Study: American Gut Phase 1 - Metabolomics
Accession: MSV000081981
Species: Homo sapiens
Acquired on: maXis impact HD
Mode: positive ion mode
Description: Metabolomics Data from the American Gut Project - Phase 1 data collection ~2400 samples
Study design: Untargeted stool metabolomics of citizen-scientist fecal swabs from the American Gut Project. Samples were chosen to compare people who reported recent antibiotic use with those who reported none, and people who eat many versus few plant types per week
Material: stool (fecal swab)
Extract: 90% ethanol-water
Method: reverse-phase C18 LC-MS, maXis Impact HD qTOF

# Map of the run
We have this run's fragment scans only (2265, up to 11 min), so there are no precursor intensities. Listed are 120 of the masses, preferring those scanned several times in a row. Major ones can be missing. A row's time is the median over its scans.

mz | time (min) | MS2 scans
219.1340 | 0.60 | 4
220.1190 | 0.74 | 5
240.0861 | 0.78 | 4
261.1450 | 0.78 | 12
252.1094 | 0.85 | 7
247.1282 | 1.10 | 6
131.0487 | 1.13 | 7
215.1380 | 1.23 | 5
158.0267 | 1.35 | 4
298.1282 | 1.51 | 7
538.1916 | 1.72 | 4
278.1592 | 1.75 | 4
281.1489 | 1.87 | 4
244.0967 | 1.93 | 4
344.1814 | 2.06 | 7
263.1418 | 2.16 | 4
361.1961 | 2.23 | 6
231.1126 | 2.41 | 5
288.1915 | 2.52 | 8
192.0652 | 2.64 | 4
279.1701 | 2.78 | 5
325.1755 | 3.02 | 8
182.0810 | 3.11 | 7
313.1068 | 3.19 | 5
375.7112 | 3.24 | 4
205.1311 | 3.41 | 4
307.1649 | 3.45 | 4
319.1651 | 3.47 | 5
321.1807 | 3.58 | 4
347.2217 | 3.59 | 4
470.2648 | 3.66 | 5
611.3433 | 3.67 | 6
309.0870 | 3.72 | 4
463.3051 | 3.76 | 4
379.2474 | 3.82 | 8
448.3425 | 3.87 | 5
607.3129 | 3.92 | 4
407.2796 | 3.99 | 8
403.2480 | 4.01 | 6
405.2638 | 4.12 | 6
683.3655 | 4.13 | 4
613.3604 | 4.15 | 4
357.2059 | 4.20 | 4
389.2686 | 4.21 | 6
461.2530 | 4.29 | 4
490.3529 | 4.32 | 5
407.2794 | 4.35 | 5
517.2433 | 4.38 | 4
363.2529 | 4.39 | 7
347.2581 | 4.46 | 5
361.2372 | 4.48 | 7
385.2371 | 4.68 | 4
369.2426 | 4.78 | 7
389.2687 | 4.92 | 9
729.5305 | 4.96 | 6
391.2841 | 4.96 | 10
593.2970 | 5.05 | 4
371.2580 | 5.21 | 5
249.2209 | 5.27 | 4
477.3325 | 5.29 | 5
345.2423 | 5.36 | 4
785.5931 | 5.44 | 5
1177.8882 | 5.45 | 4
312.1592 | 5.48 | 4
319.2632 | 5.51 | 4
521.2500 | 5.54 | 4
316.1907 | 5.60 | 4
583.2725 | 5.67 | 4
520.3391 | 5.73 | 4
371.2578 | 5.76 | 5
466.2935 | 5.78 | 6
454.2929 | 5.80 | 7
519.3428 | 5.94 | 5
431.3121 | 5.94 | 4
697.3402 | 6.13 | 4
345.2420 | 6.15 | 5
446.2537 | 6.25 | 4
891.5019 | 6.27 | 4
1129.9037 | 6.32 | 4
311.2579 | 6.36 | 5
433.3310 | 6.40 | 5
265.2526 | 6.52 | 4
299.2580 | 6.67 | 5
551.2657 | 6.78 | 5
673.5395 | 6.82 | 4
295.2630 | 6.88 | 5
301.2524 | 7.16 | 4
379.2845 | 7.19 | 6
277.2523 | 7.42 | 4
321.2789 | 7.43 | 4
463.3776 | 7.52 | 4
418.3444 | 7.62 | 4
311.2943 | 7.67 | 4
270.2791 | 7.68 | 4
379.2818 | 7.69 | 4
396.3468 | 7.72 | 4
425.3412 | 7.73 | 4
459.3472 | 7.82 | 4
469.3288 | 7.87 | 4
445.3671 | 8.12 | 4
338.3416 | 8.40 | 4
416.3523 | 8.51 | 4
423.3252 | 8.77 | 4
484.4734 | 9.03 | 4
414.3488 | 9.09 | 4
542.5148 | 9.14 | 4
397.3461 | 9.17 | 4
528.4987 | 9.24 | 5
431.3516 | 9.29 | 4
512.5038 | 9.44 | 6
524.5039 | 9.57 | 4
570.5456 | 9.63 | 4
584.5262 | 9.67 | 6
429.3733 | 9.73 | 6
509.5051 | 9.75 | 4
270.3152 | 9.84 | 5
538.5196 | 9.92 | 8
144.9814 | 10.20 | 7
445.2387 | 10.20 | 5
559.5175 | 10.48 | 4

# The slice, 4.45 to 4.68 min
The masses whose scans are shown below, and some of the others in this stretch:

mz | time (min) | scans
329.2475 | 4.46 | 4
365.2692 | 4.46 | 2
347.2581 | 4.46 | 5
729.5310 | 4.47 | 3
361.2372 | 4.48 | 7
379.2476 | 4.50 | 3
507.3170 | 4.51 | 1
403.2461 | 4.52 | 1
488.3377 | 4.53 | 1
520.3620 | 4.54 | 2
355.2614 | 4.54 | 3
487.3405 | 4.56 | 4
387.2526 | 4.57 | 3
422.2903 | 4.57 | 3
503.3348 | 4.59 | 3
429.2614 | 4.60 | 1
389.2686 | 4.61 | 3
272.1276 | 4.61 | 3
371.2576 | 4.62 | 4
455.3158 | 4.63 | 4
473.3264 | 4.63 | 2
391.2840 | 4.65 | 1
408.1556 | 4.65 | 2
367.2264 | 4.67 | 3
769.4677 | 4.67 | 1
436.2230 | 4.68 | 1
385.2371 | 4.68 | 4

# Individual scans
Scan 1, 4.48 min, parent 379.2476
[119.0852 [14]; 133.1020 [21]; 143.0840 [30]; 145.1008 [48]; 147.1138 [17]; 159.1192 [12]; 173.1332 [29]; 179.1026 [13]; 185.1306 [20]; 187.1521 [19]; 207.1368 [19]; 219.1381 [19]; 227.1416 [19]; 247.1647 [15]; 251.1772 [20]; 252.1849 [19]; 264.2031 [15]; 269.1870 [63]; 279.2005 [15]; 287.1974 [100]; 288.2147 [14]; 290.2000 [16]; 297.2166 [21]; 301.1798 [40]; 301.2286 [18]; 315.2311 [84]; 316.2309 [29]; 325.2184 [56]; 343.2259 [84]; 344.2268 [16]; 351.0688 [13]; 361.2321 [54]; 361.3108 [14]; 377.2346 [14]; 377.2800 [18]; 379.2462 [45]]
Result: Tentative composition C22H35O5+.

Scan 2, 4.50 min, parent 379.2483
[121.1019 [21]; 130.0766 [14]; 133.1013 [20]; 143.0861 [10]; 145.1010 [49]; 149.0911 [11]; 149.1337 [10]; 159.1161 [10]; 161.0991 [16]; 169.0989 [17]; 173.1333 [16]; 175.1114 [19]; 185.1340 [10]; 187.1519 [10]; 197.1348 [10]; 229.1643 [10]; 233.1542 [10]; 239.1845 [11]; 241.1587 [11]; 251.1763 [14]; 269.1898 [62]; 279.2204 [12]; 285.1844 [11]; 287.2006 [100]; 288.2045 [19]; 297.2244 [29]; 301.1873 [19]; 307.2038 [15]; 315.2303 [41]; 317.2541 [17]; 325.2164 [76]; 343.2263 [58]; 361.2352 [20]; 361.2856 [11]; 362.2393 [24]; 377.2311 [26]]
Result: Tentative composition C22H35O5+.
Peak assignments:
- 121.1019 C9H13+
- 130.0766 C10H10+•
- 133.1013 C10H13+
- 143.0861 C11H11+
- 145.1010 C11H13+
- 159.1161 C12H15+
- 175.1114 C12H15O+
- 269.1898 C19H25O+
- 285.1844 C19H25O2+
- 287.2006 C19H27O2+ loss of C3H8O3
- 307.2038 C22H27O+
- 315.2303 C21H31O2+ loss of CH2O2 + H2O
- 325.2164 C22H29O2+ loss of 3 H2O
- 343.2263 C22H31O3+ loss of 2 H2O
- 361.2352 C22H33O4+ loss of H2O

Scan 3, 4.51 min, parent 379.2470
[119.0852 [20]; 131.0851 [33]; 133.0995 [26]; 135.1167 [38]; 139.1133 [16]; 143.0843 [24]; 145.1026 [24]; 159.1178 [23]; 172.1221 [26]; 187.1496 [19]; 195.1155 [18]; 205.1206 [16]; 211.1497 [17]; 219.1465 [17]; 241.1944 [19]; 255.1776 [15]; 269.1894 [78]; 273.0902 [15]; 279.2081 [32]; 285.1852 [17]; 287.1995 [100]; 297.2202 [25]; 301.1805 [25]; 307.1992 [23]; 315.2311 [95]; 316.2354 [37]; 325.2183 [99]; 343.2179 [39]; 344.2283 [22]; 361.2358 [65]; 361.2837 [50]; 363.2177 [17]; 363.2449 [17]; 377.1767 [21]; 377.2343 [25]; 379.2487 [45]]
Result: Composition C22H35O5+; not identified further.

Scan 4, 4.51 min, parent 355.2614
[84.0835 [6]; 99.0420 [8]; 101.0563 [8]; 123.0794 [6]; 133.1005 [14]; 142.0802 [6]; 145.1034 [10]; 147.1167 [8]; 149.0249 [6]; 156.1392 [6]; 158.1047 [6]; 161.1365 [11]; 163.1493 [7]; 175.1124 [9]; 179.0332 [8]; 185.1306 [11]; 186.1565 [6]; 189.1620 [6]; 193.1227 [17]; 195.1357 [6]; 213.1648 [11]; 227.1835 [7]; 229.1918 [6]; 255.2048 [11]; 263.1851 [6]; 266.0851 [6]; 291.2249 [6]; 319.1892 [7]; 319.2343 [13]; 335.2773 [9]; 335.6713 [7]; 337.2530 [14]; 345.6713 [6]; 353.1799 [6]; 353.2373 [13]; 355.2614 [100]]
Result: Tentative composition C24H35O2+. This scan alone may not settle the call.

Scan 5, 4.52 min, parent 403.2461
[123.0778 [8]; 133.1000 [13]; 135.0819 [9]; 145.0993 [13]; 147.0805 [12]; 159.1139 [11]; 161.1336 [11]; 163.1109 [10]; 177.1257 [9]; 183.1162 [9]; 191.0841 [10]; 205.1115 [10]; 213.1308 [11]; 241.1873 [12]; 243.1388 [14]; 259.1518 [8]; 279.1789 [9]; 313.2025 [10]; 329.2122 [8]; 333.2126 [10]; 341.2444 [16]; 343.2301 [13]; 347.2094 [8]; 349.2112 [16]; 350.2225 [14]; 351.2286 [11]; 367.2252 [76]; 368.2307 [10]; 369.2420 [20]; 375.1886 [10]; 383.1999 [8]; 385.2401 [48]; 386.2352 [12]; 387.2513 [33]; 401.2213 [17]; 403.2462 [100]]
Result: Tentative composition C24H35O5+.

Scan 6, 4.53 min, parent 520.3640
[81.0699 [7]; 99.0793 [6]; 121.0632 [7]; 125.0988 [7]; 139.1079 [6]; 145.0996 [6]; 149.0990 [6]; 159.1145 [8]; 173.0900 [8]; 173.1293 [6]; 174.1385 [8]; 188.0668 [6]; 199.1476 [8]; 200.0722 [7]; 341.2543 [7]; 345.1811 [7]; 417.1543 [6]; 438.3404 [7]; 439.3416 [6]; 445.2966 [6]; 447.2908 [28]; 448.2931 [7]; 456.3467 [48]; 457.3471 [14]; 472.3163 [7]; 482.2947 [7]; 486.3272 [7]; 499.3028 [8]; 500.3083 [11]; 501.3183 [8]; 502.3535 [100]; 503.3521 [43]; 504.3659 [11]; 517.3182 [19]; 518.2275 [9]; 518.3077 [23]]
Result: Tentative composition C30H50NO6+.

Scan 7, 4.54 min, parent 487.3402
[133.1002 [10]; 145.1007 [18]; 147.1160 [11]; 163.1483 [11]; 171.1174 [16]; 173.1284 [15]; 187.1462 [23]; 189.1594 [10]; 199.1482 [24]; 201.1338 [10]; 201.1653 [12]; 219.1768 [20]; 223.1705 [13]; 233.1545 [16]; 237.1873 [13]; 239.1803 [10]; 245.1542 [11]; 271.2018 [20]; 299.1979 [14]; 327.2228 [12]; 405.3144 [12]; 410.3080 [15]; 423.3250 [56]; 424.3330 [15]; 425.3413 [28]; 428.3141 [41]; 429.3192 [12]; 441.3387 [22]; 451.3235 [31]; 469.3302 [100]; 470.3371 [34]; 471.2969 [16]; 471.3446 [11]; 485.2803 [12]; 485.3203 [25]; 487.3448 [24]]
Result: Composition C30H47O5+; not identified further.

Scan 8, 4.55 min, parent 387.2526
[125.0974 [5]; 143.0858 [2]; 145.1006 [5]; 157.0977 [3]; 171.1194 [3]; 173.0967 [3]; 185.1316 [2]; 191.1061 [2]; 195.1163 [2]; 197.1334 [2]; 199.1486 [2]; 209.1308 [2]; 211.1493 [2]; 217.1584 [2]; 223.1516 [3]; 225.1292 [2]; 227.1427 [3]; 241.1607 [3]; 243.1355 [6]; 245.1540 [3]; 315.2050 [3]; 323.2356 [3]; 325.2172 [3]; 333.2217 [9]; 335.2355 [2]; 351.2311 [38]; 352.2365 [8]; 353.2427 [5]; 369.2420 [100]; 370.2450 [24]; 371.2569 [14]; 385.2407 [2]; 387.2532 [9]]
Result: Composition C24H35O4+; not identified further.
Chance of each structure for C24H34O4 [M+H]+:
- 3,12-Dioxo-5beta-chol-14-en-24-oic Acid, CC(CCC(=O)O)C1CC=C2C3CCC4CC(=O)CCC4(C)C3CC(=O)C21C 12%
- other 88%
Peak assignments:
- 145.1006 C11H13+
- 333.2217 C24H29O+ loss of 3 H2O
- 351.2311 C24H31O2+ loss of 2 H2O
- 369.2420 C24H33O3+ loss of H2O
- 387.2532 C24H35O4+ precursor

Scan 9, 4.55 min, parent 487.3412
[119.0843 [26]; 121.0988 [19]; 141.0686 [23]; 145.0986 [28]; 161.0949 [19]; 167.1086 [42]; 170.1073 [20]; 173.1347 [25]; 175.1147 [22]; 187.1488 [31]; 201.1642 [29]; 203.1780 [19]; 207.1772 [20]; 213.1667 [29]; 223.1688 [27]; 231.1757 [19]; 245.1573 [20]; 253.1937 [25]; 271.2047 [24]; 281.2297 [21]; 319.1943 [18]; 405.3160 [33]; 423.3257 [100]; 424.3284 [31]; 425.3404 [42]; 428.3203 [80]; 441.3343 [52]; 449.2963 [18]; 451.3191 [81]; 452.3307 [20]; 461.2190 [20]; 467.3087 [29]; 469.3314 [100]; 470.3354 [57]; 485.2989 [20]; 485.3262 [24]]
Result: Composition C30H47O5+; not identified further.

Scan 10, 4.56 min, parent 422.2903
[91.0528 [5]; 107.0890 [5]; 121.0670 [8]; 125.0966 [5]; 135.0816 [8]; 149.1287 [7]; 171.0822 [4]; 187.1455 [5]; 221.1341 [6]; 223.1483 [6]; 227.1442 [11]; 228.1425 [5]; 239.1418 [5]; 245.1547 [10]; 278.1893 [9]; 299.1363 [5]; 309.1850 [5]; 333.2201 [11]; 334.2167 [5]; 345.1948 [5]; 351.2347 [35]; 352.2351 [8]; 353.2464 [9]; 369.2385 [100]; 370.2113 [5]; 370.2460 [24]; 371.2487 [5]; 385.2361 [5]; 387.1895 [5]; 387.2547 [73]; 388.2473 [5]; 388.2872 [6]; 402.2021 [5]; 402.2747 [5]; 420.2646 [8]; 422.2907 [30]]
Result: Tentative composition C24H40NO5+. This scan alone may not settle the call.

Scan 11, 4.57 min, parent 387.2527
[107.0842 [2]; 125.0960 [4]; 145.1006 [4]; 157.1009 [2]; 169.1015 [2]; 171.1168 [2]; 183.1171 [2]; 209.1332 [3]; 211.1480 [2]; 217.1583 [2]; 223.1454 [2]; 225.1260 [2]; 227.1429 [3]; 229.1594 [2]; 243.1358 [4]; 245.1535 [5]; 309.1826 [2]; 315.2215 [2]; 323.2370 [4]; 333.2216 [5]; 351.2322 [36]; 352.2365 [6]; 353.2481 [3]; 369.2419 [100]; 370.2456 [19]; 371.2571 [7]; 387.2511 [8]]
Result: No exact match. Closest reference: 12-Ketolithocholic acid, CC(CCC(=O)O)C1CCC2C3CCC4CC(O)CCC4(C)C3CC(=O)C12C ([M+H-H2O]+ 373.2737), shifted by +13.9793 (+O -H2). 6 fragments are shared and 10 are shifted. That gives C24H35O4+. The scaffold is a hypothesis.
Peak assignments:
- 125.0960 C8H13O+
- 145.1006 C11H13+
- 211.1480 C16H19+
- 217.1583 C15H21O+
- 225.1260 C16H17O+
- 227.1429 C16H19O+
- 323.2370 C23H31O+ loss of CH2O2 + H2O
- 333.2216 C24H29O+ loss of 3 H2O
- 351.2322 C24H31O2+ loss of 2 H2O
- 369.2419 C24H33O3+ loss of H2O
- 387.2511 C24H35O4+ precursor

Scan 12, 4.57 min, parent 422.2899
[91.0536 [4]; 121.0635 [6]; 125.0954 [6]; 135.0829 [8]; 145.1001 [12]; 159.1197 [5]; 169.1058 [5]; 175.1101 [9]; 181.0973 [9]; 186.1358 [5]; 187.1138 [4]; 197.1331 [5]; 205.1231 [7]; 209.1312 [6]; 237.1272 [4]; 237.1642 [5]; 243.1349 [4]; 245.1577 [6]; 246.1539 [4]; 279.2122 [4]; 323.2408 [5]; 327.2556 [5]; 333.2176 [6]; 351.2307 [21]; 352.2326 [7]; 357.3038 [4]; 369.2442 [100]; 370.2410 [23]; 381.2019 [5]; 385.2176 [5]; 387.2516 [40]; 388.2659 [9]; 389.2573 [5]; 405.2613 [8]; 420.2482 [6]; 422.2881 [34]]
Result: Ion C24H40NO5+, likely [M+NH4]+ of C24H36O5; structure open.

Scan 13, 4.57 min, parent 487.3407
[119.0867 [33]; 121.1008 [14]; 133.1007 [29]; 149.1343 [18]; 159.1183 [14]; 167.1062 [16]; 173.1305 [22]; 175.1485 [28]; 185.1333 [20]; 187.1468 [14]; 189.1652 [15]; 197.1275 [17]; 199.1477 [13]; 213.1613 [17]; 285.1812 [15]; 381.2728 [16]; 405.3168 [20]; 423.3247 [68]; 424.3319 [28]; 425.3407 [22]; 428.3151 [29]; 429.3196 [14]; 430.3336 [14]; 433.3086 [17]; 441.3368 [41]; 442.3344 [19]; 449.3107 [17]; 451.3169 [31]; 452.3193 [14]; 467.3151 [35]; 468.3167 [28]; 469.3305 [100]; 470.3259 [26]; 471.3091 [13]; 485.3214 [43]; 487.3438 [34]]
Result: Composition C30H47O5+; not identified further.

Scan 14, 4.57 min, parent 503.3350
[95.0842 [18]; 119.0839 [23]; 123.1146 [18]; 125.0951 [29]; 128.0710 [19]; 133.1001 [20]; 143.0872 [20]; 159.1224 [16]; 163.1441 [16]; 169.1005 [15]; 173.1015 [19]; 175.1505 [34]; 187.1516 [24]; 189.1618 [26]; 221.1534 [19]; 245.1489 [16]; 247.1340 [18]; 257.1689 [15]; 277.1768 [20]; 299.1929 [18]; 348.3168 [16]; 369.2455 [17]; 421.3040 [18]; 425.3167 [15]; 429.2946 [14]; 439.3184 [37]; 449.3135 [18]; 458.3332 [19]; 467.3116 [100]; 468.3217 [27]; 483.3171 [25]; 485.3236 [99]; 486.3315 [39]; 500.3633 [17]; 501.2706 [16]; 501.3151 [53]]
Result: Losses from the precursor: H2O to 485.3236, CH2O2 + H2O to 439.3184. By mass alone: 169.1005 C13H13+, 163.1441 C7H19N2O2+, 128.0710 C6H10NO2+. No formula scored well. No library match.

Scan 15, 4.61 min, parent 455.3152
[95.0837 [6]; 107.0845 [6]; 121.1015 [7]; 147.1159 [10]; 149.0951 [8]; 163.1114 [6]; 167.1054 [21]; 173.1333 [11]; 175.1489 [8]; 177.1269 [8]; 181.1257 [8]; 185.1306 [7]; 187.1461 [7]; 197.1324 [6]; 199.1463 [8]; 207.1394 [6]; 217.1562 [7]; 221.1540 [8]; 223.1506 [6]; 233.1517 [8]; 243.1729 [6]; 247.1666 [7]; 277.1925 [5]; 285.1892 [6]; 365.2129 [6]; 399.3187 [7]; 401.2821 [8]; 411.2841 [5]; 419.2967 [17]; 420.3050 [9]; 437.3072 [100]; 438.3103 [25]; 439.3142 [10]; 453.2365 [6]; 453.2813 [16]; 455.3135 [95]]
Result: Tentative composition C29H43O4+.

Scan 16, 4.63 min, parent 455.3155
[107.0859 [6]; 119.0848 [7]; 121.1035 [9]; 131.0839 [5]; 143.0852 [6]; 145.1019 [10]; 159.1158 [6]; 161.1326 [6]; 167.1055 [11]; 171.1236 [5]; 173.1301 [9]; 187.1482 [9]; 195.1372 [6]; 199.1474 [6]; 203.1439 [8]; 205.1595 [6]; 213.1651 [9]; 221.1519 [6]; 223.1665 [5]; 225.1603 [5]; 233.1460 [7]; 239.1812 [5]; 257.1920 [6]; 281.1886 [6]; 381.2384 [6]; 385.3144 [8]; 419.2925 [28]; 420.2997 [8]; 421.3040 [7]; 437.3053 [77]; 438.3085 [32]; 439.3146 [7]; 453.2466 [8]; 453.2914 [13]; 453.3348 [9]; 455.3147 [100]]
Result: Composition C29H43O4+; not identified further.
Chance of each structure for C29H42O4 [M+H]+:
- C=C1C(=CC=C2CCCC3(C)C2CCC3C(C)CC2OC(=O)C(=C)C2CC)CC(O)CC1O 19%
- C=C1C(=CC=C2CCCC3(C)C2CCC3C(C)CC2OC(=O)C(=C)C2(C)C)CC(O)CC1O 12%
- other 69%
Peak assignments:
- 107.0859 C8H11+
- 119.0848 C9H11+
- 143.0852 C11H11+
- 159.1158 C12H15+
- 161.1326 C12H17+
- 167.1055 C10H15O2+
- 187.1482 C14H19+
- 195.1372 C12H19O2+
- 199.1474 C15H19+
- 281.1886 C20H25O+
- 419.2925 C29H39O2+ loss of 2 H2O
- 420.2997 C29H40O2+•
- 437.3053 C29H41O3+ loss of H2O
- 455.3147 C29H43O4+ precursor

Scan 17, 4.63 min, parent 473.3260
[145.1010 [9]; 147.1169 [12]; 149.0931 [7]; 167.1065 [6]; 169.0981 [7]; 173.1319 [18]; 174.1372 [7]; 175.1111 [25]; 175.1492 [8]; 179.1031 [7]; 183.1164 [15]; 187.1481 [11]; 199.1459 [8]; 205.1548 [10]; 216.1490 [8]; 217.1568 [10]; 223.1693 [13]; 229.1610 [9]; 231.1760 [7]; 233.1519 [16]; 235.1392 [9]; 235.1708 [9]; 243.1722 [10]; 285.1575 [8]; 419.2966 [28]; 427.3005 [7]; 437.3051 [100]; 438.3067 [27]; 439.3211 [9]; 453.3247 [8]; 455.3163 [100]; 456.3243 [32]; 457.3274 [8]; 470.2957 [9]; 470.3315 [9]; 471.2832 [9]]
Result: Composition C29H45O5+; not identified further.
Peak assignments:
- 145.1010 C11H13+
- 147.1169 C11H15+
- 167.1065 C10H15O2+
- 173.1319 C13H17+
- 175.1111 C12H15O+
- 183.1164 C14H15+
- 187.1481 C14H19+
- 223.1693 C14H23O2+
- 437.3051 C29H41O3+ loss of 2 H2O
- 455.3163 C29H43O4+ loss of H2O
- 456.3243 C29H44O4+•

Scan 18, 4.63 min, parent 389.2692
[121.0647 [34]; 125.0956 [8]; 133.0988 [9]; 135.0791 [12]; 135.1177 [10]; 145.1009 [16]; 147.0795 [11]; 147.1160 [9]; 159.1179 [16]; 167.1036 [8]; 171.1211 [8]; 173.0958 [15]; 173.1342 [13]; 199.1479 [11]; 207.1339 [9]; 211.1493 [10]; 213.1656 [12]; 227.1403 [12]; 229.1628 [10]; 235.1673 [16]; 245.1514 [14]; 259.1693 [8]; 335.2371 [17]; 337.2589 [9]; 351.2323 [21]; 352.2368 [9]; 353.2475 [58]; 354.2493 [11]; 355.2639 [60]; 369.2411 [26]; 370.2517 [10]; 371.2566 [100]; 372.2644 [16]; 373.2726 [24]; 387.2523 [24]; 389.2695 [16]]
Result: Composition C24H37O4+; not identified further.
Peak assignments:
- 121.0647 C8H9O+
- 125.0956 C8H13O+
- 145.1009 C11H13+
- 147.0795 C10H11O+
- 147.1160 C11H15+
- 173.0958 C12H13O+
- 199.1479 C15H19+
- 259.1693 C17H23O2+
- 335.2371 C24H31O+ loss of 3 H2O
- 353.2475 C24H33O2+ loss of 2 H2O
- 371.2566 C24H35O3+ loss of H2O
- 372.2644 C24H36O3+•
- 389.2695 C24H37O4+ precursor

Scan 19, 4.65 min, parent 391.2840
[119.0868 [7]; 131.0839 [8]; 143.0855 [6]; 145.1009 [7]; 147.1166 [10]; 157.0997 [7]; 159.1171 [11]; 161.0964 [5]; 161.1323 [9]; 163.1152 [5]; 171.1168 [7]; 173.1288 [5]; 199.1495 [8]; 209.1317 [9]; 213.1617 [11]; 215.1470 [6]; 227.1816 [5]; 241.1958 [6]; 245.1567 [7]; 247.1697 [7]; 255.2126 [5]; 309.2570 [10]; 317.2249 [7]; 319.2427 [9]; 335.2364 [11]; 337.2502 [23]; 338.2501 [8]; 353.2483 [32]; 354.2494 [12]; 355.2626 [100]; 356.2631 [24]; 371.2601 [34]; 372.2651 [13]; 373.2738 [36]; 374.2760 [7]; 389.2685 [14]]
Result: Composition C24H39O4+; not identified further.
Peak assignments:
- 143.0855 C11H11+
- 145.1009 C11H13+
- 147.1166 C11H15+
- 159.1171 C12H15+
- 161.0964 C11H13O+
- 161.1323 C12H17+
- 171.1168 C13H15+
- 209.1317 C16H17+
- 247.1697 C16H23O2+
- 309.2570 C23H33+
- 319.2427 C24H31+
- 355.2626 C24H35O2+ loss of 2 H2O
- 373.2738 C24H37O3+ loss of H2O

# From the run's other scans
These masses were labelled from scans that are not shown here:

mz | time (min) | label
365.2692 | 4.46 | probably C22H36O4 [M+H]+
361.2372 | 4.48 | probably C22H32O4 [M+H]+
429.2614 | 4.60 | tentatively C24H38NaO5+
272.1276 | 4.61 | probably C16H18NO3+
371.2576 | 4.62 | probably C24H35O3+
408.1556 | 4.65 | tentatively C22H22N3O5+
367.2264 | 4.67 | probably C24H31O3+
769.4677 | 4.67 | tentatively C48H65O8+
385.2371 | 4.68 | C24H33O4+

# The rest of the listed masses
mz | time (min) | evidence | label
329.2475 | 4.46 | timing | probably [M+H-2H2O]+ of the molecule that gives 365.2692 (C22H36O4)
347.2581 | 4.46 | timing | probably [M+H-H2O]+ of the molecule that gives 365.2692 (C22H36O4)
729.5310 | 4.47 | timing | probably [2M+H]+ of the molecule that gives 365.2692 (C22H36O4)
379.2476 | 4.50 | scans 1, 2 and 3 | tentatively C22H35O5+
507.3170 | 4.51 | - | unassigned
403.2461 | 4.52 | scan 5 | tentatively C24H35O5+
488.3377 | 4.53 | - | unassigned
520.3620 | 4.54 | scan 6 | tentatively C30H50NO6+
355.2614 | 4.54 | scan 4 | tentatively C24H35O2+
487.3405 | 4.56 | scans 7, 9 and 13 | probably C30H47O5+
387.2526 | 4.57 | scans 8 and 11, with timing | probably [M+H-H2O]+ of the molecule that gives 422.2903 (C24H36O5)
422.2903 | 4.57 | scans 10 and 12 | probably C24H36O5 [M+NH4]+
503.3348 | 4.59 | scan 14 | unassigned
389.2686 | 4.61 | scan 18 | C24H37O4+
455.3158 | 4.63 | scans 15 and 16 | tentatively C29H43O4+
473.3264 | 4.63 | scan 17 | C29H45O5+
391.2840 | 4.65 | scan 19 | C24H39O4+
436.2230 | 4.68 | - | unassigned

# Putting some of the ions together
- At 4.46 min, 4 masses probably come from one molecule, C22H36O4: 365.2692 [M+H]+, 347.2581 [M+H-H2O]+, 329.2475 [M+H-2H2O]+ and 729.5310 [2M+H]+.
- At 4.57 min, 2 masses probably come from one molecule, C24H36O5: 422.2903 [M+NH4]+ and 387.2526 [M+H-H2O]+.